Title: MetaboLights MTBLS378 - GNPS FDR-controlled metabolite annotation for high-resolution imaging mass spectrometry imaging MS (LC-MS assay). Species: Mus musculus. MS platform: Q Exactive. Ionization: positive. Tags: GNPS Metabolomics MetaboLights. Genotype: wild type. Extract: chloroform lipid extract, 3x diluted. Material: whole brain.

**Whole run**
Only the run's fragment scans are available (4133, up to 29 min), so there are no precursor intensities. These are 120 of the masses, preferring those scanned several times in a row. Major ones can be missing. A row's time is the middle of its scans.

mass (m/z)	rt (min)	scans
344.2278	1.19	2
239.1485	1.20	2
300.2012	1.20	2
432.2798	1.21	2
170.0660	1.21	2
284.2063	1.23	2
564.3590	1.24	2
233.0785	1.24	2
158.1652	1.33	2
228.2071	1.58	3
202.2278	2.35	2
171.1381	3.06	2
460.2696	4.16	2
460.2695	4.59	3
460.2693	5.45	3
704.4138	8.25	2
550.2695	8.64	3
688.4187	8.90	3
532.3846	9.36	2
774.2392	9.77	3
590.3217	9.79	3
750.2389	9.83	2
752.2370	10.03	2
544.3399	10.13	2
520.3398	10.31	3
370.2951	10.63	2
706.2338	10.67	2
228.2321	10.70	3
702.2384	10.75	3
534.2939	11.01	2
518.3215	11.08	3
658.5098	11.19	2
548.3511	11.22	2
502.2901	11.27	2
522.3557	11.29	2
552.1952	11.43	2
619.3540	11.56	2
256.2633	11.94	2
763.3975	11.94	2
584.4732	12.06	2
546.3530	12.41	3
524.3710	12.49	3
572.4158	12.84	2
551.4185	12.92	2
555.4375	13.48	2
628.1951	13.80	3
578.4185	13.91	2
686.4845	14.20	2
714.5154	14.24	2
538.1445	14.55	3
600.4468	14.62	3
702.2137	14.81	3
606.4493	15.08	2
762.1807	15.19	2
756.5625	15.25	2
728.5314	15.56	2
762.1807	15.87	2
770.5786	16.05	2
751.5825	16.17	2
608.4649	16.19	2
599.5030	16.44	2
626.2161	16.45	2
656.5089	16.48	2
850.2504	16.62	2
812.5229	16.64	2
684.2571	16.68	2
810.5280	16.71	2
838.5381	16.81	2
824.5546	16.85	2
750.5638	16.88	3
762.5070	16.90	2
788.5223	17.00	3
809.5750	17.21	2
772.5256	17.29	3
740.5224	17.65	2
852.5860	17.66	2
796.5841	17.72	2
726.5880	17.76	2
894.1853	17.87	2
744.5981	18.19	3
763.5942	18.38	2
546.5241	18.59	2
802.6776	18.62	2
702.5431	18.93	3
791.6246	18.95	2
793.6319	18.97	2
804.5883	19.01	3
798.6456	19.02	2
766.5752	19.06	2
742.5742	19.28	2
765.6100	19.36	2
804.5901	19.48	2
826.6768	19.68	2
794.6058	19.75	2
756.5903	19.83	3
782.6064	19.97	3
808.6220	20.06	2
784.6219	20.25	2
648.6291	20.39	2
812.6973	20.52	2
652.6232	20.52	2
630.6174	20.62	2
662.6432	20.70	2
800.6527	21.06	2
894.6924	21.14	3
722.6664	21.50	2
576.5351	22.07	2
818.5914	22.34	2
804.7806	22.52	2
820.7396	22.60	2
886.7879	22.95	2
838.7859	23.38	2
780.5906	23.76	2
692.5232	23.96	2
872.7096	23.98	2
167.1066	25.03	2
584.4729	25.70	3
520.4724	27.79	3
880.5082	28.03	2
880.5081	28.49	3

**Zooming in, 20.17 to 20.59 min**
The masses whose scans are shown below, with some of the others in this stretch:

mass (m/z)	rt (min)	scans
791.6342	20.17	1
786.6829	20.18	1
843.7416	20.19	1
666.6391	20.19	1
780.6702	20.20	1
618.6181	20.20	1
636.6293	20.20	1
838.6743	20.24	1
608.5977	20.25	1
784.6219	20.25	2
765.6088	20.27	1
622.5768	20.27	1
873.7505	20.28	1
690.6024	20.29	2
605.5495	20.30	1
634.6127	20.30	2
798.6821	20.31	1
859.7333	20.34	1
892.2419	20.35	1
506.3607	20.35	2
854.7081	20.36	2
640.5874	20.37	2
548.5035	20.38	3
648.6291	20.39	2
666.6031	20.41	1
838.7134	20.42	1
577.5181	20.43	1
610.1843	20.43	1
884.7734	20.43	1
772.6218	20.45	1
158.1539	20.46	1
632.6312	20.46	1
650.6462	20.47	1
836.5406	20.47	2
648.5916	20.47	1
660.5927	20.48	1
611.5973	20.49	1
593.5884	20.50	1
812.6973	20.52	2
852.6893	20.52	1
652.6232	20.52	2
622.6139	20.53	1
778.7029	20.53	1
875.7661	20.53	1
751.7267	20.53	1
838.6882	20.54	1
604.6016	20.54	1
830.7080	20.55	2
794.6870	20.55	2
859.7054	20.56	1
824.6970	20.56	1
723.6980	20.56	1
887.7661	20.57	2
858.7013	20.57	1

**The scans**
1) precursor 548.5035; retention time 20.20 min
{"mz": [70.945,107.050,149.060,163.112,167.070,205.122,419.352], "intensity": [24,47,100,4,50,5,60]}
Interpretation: [M+NH4]+ of C35H62O3; probably Irganox 1076, CCCCCCCCCCCCCCCCCCOC(=O)CCc1cc(C(C)(C)C)c(O)c(C(C)(C)C)c1 or a near isomer. Confidence 0.72. Likely class: Fatty Acyls.
Peak formulas, by exact mass:
- 107.050 = C7H7O+
- 149.060 = C9H9O2+
- 167.070 = C9H11O3+
- 205.122 = C13H17O2+
- 419.352 = C27H47O3+

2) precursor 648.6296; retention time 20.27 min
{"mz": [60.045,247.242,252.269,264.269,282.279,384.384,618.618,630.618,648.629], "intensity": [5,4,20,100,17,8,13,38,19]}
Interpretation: Cer 18:1;O2/24:1, C42H81NO3, [M+H]+; ceramide by its class-specific fragments.
Peak formulas, by exact mass:
- 60.045 = C2H6NO+
- 247.242 = C18H31+
- 252.269 = C17H34N+
- 264.269 = C18H34N+
- 282.279 = C18H36NO+
- 384.384 = C24H50NO2+
- 618.618 = C41H80NO2+ loss of CH2O
- 630.618 = C42H80NO2+ loss of H2O
- 648.629 = C42H82NO3+ (precursor)

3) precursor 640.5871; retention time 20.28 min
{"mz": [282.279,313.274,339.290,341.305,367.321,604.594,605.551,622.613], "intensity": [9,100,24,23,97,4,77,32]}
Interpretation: diacylglycerol; DG 16:0_20:1; C39H74O5; [M+NH4]+.
Peak formulas, by exact mass:
- 282.279 = C18H36NO+
- 313.274 = C19H37O3+
- 339.290 = C21H39O3+
- 341.305 = C21H41O3+
- 367.321 = C23H43O3+
- 605.551 = C39H73O4+ loss of H2O + NH3

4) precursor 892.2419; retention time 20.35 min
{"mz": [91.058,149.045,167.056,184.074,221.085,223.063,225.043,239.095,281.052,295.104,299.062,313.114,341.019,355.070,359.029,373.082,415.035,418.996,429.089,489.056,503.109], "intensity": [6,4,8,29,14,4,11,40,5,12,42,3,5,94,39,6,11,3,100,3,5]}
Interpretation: Reads as siloxane background ion. Confidence 0.95.

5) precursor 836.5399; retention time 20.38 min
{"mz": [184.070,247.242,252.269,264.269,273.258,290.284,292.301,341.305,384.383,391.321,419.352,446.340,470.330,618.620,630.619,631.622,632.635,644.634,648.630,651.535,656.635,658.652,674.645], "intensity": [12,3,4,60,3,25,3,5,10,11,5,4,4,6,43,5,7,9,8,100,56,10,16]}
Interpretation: PS 40:6, C46H78NO10P, [M+H]+; phosphatidylserine by its class-specific fragments.
Peak formulas, by exact mass:
- 264.269 = C18H34N+
- 290.284 = C20H36N+
- 341.305 = C21H41O3+
- 384.383 = C24H50NO2+
- 391.321 = C25H43O3+
- 419.352 = C27H47O3+

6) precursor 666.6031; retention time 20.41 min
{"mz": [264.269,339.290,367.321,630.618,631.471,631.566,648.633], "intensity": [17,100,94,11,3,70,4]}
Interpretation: The fragments point to diacylglycerol: DG 18:1_20:1, C41H76O5, [M+NH4]+.
Peak formulas, by exact mass:
- 264.269 = C18H34N+
- 339.290 = C21H39O3+
- 367.321 = C23H43O3+
- 631.566 = C41H75O4+ loss of H2O + NH3

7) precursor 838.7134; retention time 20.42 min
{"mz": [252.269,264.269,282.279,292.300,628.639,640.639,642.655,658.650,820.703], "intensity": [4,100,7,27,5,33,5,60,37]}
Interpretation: HexCer 18:1;O2/26:1, C50H95NO8, [M+H]+; hexosylceramide by its class-specific fragments. Double-bond positions are not determined.
Peak formulas, by exact mass:
- 252.269 = C17H34N+
- 264.269 = C18H34N+
- 282.279 = C18H36NO+
- 292.300 = C20H38N+
- 628.639 = C43H82NO+
- 640.639 = C44H82NO+
- 642.655 = C44H84NO+
- 658.650 = C44H84NO2+
- 820.703 = C50H94NO7+ loss of H2O

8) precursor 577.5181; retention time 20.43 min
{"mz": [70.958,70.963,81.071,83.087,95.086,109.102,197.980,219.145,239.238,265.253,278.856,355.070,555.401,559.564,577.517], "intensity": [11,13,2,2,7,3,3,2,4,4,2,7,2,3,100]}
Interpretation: Ion formula probably C37H69O4+. The call may need more than this one scan.

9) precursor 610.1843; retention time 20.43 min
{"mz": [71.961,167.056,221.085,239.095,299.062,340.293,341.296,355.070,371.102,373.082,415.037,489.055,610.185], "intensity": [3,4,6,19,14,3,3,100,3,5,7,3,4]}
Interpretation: Reads as siloxane background ion. Confidence 0.95.

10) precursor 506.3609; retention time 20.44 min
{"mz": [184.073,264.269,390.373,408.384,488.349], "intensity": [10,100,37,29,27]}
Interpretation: Probably CerP 26:1;O2, C26H52NO6P, as [M+H]+. Confidence 0.78.
Peak formulas, by exact mass:
- 264.269 = C18H34N+
- 408.384 = C26H50NO2+ loss of H3PO4
- 488.349 = C26H51NO5P+ loss of H2O

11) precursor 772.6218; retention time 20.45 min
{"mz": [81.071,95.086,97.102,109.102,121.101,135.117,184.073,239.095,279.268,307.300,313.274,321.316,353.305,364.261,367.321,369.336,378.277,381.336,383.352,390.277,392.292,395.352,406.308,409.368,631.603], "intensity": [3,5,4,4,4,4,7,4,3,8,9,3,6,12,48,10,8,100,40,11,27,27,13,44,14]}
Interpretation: Ion formula C44H87NO7P+; adduct and structure open. Confidence 1.00. Likely class: Glycerophospholipids.
Peak formulas, by exact mass:
- 95.086 = C7H11+
- 97.102 = C7H13+
- 109.102 = C8H13+
- 135.117 = C10H15+
- 307.300 = C21H39O+
- 313.274 = C19H37O3+
- 353.305 = C22H41O3+
- 364.261 = C18H39NO4P+
- 367.321 = C23H43O3+
- 369.336 = C23H45O3+
- 378.277 = C19H41NO4P+
- 381.336 = C24H45O3+
- 383.352 = C24H47O3+
- 390.277 = C20H41NO4P+
- 392.292 = C20H43NO4P+
- 395.352 = C25H47O3+
- 406.308 = C21H45NO4P+
- 409.368 = C26H49O3+
- 631.603 = C42H79O3+

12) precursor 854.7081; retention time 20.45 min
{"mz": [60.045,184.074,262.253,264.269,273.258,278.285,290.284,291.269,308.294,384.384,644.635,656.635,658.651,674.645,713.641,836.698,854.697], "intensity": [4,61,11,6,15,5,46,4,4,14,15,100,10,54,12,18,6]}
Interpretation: Neutral losses: H2O to 836.698, C6H12O6 to 674.645. Formula: undetermined. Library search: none.

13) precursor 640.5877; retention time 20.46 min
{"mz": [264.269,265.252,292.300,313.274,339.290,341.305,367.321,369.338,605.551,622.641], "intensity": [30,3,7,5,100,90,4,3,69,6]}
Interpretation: Ion formula C39H78NO5+; adduct and structure open. Confidence 1.00. Likely class: Glycerolipids.
Peak formulas, by exact mass:
- 264.269 = C18H34N+
- 292.300 = C20H38N+
- 313.274 = C19H37O3+
- 339.290 = C21H39O3+
- 341.305 = C21H41O3+
- 605.551 = C39H73O4+ loss of H2O + NH3

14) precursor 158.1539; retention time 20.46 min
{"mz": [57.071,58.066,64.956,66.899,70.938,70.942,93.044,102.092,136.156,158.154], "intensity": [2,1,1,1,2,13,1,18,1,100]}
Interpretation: Likely formula C9H19NO ([M+H]+, ion C9H20NO+). A better scan would help confirm this. Confidence 0.85.
Ranked candidates for C9H19NO [M+H]+:
- N,N-dibutylformamide, CCCCN(C=O)CCCC: 0.32
- none of these: 0.68
Peak formulas, by exact mass:
- 57.071 = C4H9+
- 58.066 = C3H8N+
- 102.092 = C5H12NO+ loss of C4H8
- 158.154 = C9H20NO+ (precursor)

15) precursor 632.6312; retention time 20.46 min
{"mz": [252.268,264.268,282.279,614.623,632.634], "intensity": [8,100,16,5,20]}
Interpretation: Ion formula C42H82NO2+; adduct and structure open. Confidence 1.00. Likely class: Sphingolipids.
Peak formulas, by exact mass:
- 252.268 = C17H34N+
- 264.268 = C18H34N+
- 282.279 = C18H36NO+
- 614.623 = C42H80NO+ loss of H2O
- 632.634 = C42H82NO2+ (precursor)

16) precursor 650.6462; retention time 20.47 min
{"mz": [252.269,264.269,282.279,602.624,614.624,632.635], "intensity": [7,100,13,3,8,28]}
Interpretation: The fragments point to ceramide: Cer 18:1;O2/24:0, C42H83NO3, [M+H]+. Double-bond positions are not determined.
Peak formulas, by exact mass:
- 252.269 = C17H34N+
- 264.269 = C18H34N+
- 282.279 = C18H36NO+
- 614.624 = C42H80NO+ loss of 2 H2O
- 632.635 = C42H82NO2+ loss of H2O

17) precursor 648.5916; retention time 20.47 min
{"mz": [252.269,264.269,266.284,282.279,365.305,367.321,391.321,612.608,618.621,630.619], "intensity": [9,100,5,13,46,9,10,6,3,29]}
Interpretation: Ion formula probably C41H78NO4+. Confidence 0.57.
Peak formulas, by exact mass:
- 252.269 = C17H34N+
- 264.269 = C18H34N+
- 266.284 = C18H36N+
- 282.279 = C18H36NO+
- 365.305 = C23H41O3+
- 367.321 = C23H43O3+
- 391.321 = C25H43O3+

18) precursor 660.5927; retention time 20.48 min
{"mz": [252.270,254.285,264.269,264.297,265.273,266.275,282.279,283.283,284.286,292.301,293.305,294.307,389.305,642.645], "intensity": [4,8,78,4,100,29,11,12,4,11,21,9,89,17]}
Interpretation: Ion formula probably C42H78NO4+. Confidence 0.77.
Peak formulas, by exact mass:
- 254.285 = C17H36N+
- 264.269 = C18H34N+
- 282.279 = C18H36NO+
- 292.301 = C20H38N+
- 389.305 = C25H41O3+

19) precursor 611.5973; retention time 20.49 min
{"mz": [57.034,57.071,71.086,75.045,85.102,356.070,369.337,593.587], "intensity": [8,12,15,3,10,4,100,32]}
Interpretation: Ion formula C39H79O4+; adduct and structure open. Confidence 1.00. Likely class: Glycerolipids.
Peak formulas, by exact mass:
- 57.034 = C3H5O+
- 57.071 = C4H9+
- 71.086 = C5H11+
- 85.102 = C6H13+
- 369.337 = C23H45O3+
- 593.587 = C39H77O3+ loss of H2O

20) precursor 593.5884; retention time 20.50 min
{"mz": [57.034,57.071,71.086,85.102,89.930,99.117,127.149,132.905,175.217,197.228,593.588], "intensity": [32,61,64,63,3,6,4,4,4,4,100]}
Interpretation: Ion formula probably C39H77O3+. This ion alone may not settle the call. Confidence 0.79.
Peak formulas, by exact mass:
- 57.034 = C3H5O+
- 57.071 = C4H9+
- 71.086 = C5H11+
- 85.102 = C6H13+
- 99.117 = C7H15+
- 127.149 = C9H19+
- 593.588 = C39H77O3+ (precursor)

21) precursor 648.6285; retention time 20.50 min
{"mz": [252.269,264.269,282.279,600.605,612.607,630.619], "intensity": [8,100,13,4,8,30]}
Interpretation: Level 3: Cer 18:1;O2/24:1 | C42H81NO3 | [M+H]+. Double-bond positions are not determined.
Peak formulas, by exact mass:
- 252.269 = C17H34N+
- 264.269 = C18H34N+
- 282.279 = C18H36NO+
- 612.607 = C42H78NO+ loss of 2 H2O
- 630.619 = C42H80NO2+ loss of H2O

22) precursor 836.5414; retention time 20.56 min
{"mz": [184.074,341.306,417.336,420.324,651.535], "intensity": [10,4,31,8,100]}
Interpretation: Lipid: PS 40:6 (C46H78NO10P, [M+H]+).
Peak formulas, by exact mass:
- 341.306 = C21H41O3+
- 417.336 = C27H45O3+
- 420.324 = C22H47NO4P+

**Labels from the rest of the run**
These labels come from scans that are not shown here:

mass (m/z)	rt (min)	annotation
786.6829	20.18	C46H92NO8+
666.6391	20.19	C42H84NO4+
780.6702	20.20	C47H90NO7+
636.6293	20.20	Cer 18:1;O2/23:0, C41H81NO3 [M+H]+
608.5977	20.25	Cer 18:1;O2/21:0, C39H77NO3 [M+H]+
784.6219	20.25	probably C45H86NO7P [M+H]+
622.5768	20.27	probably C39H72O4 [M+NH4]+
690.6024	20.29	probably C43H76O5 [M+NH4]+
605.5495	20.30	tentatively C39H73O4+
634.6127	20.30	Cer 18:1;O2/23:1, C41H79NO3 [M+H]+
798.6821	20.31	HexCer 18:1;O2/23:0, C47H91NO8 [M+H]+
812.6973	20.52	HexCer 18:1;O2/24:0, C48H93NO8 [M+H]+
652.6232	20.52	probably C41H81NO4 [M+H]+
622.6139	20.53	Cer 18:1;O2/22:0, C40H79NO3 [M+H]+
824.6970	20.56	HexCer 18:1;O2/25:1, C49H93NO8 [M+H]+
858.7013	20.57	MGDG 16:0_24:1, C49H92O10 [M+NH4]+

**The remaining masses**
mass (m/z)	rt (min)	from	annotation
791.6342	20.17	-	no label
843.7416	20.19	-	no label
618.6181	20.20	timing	probably [M+H-H2O]+ of the molecule that gives 636.6293 (Cer 18:1;O2/23:0)
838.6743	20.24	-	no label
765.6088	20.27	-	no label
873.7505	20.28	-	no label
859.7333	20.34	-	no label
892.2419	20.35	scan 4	probably a siloxane background ion
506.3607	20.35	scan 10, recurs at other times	likely CerP 26:1;O2, C26H52NO6P [M+H]+, often an added standard (perhaps background, or a peak's tail)
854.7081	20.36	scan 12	no label
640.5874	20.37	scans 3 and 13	DG 16:0_20:1, C39H74O5 [M+NH4]+
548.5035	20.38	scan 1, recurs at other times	likely Irganox 1076 or an isomer, C35H62O3 [M+NH4]+, usually a lab contaminant (perhaps background, or a peak's tail)
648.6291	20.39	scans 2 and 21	Cer 18:1;O2/24:1, C42H81NO3 [M+H]+
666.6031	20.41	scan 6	DG 18:1_20:1, C41H76O5 [M+NH4]+
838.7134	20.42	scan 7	HexCer 18:1;O2/26:1, C50H95NO8 [M+H]+
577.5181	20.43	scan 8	tentatively C37H69O4+
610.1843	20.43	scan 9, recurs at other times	probably a siloxane background ion (perhaps background, or a peak's tail)
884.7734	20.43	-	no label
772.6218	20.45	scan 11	C44H87NO7P+
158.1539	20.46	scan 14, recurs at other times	probably C9H19NO [M+H]+ (perhaps background, or a peak's tail)
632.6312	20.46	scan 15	C42H82NO2+
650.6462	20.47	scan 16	Cer 18:1;O2/24:0, C42H83NO3 [M+H]+
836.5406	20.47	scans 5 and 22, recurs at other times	PS 40:6, C46H78NO10P [M+H]+ (perhaps background, or a peak's tail)
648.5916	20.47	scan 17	tentatively C41H78NO4+
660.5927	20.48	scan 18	tentatively C42H78NO4+
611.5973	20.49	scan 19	C39H79O4+
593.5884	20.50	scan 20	tentatively C39H77O3+
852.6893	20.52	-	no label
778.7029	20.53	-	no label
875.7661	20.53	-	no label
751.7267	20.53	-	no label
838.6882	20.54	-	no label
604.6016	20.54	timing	probably [M+H-H2O]+ of the molecule that gives 622.6139 (Cer 18:1;O2/22:0)
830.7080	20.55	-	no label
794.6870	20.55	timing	probably [M+H-H2O]+ of the molecule that gives 812.6973 (HexCer 18:1;O2/24:0)
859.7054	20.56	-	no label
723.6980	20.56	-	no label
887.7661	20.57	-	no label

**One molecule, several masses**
- At 20.20 min, 2 masses probably come from one molecule, Cer 18:1;O2/23:0 (C41H81NO3): 636.6293 [M+H]+ and 618.6181 [M+H-H2O]+.
- At 20.52 min, 2 masses probably come from one molecule, HexCer 18:1;O2/24:0 (C48H93NO8): 812.6973 [M+H]+ and 794.6870 [M+H-H2O]+.
- At 20.53 min, 2 masses probably come from one molecule, Cer 18:1;O2/22:0 (C40H79NO3): 622.6139 [M+H]+ and 604.6016 [M+H-H2O]+.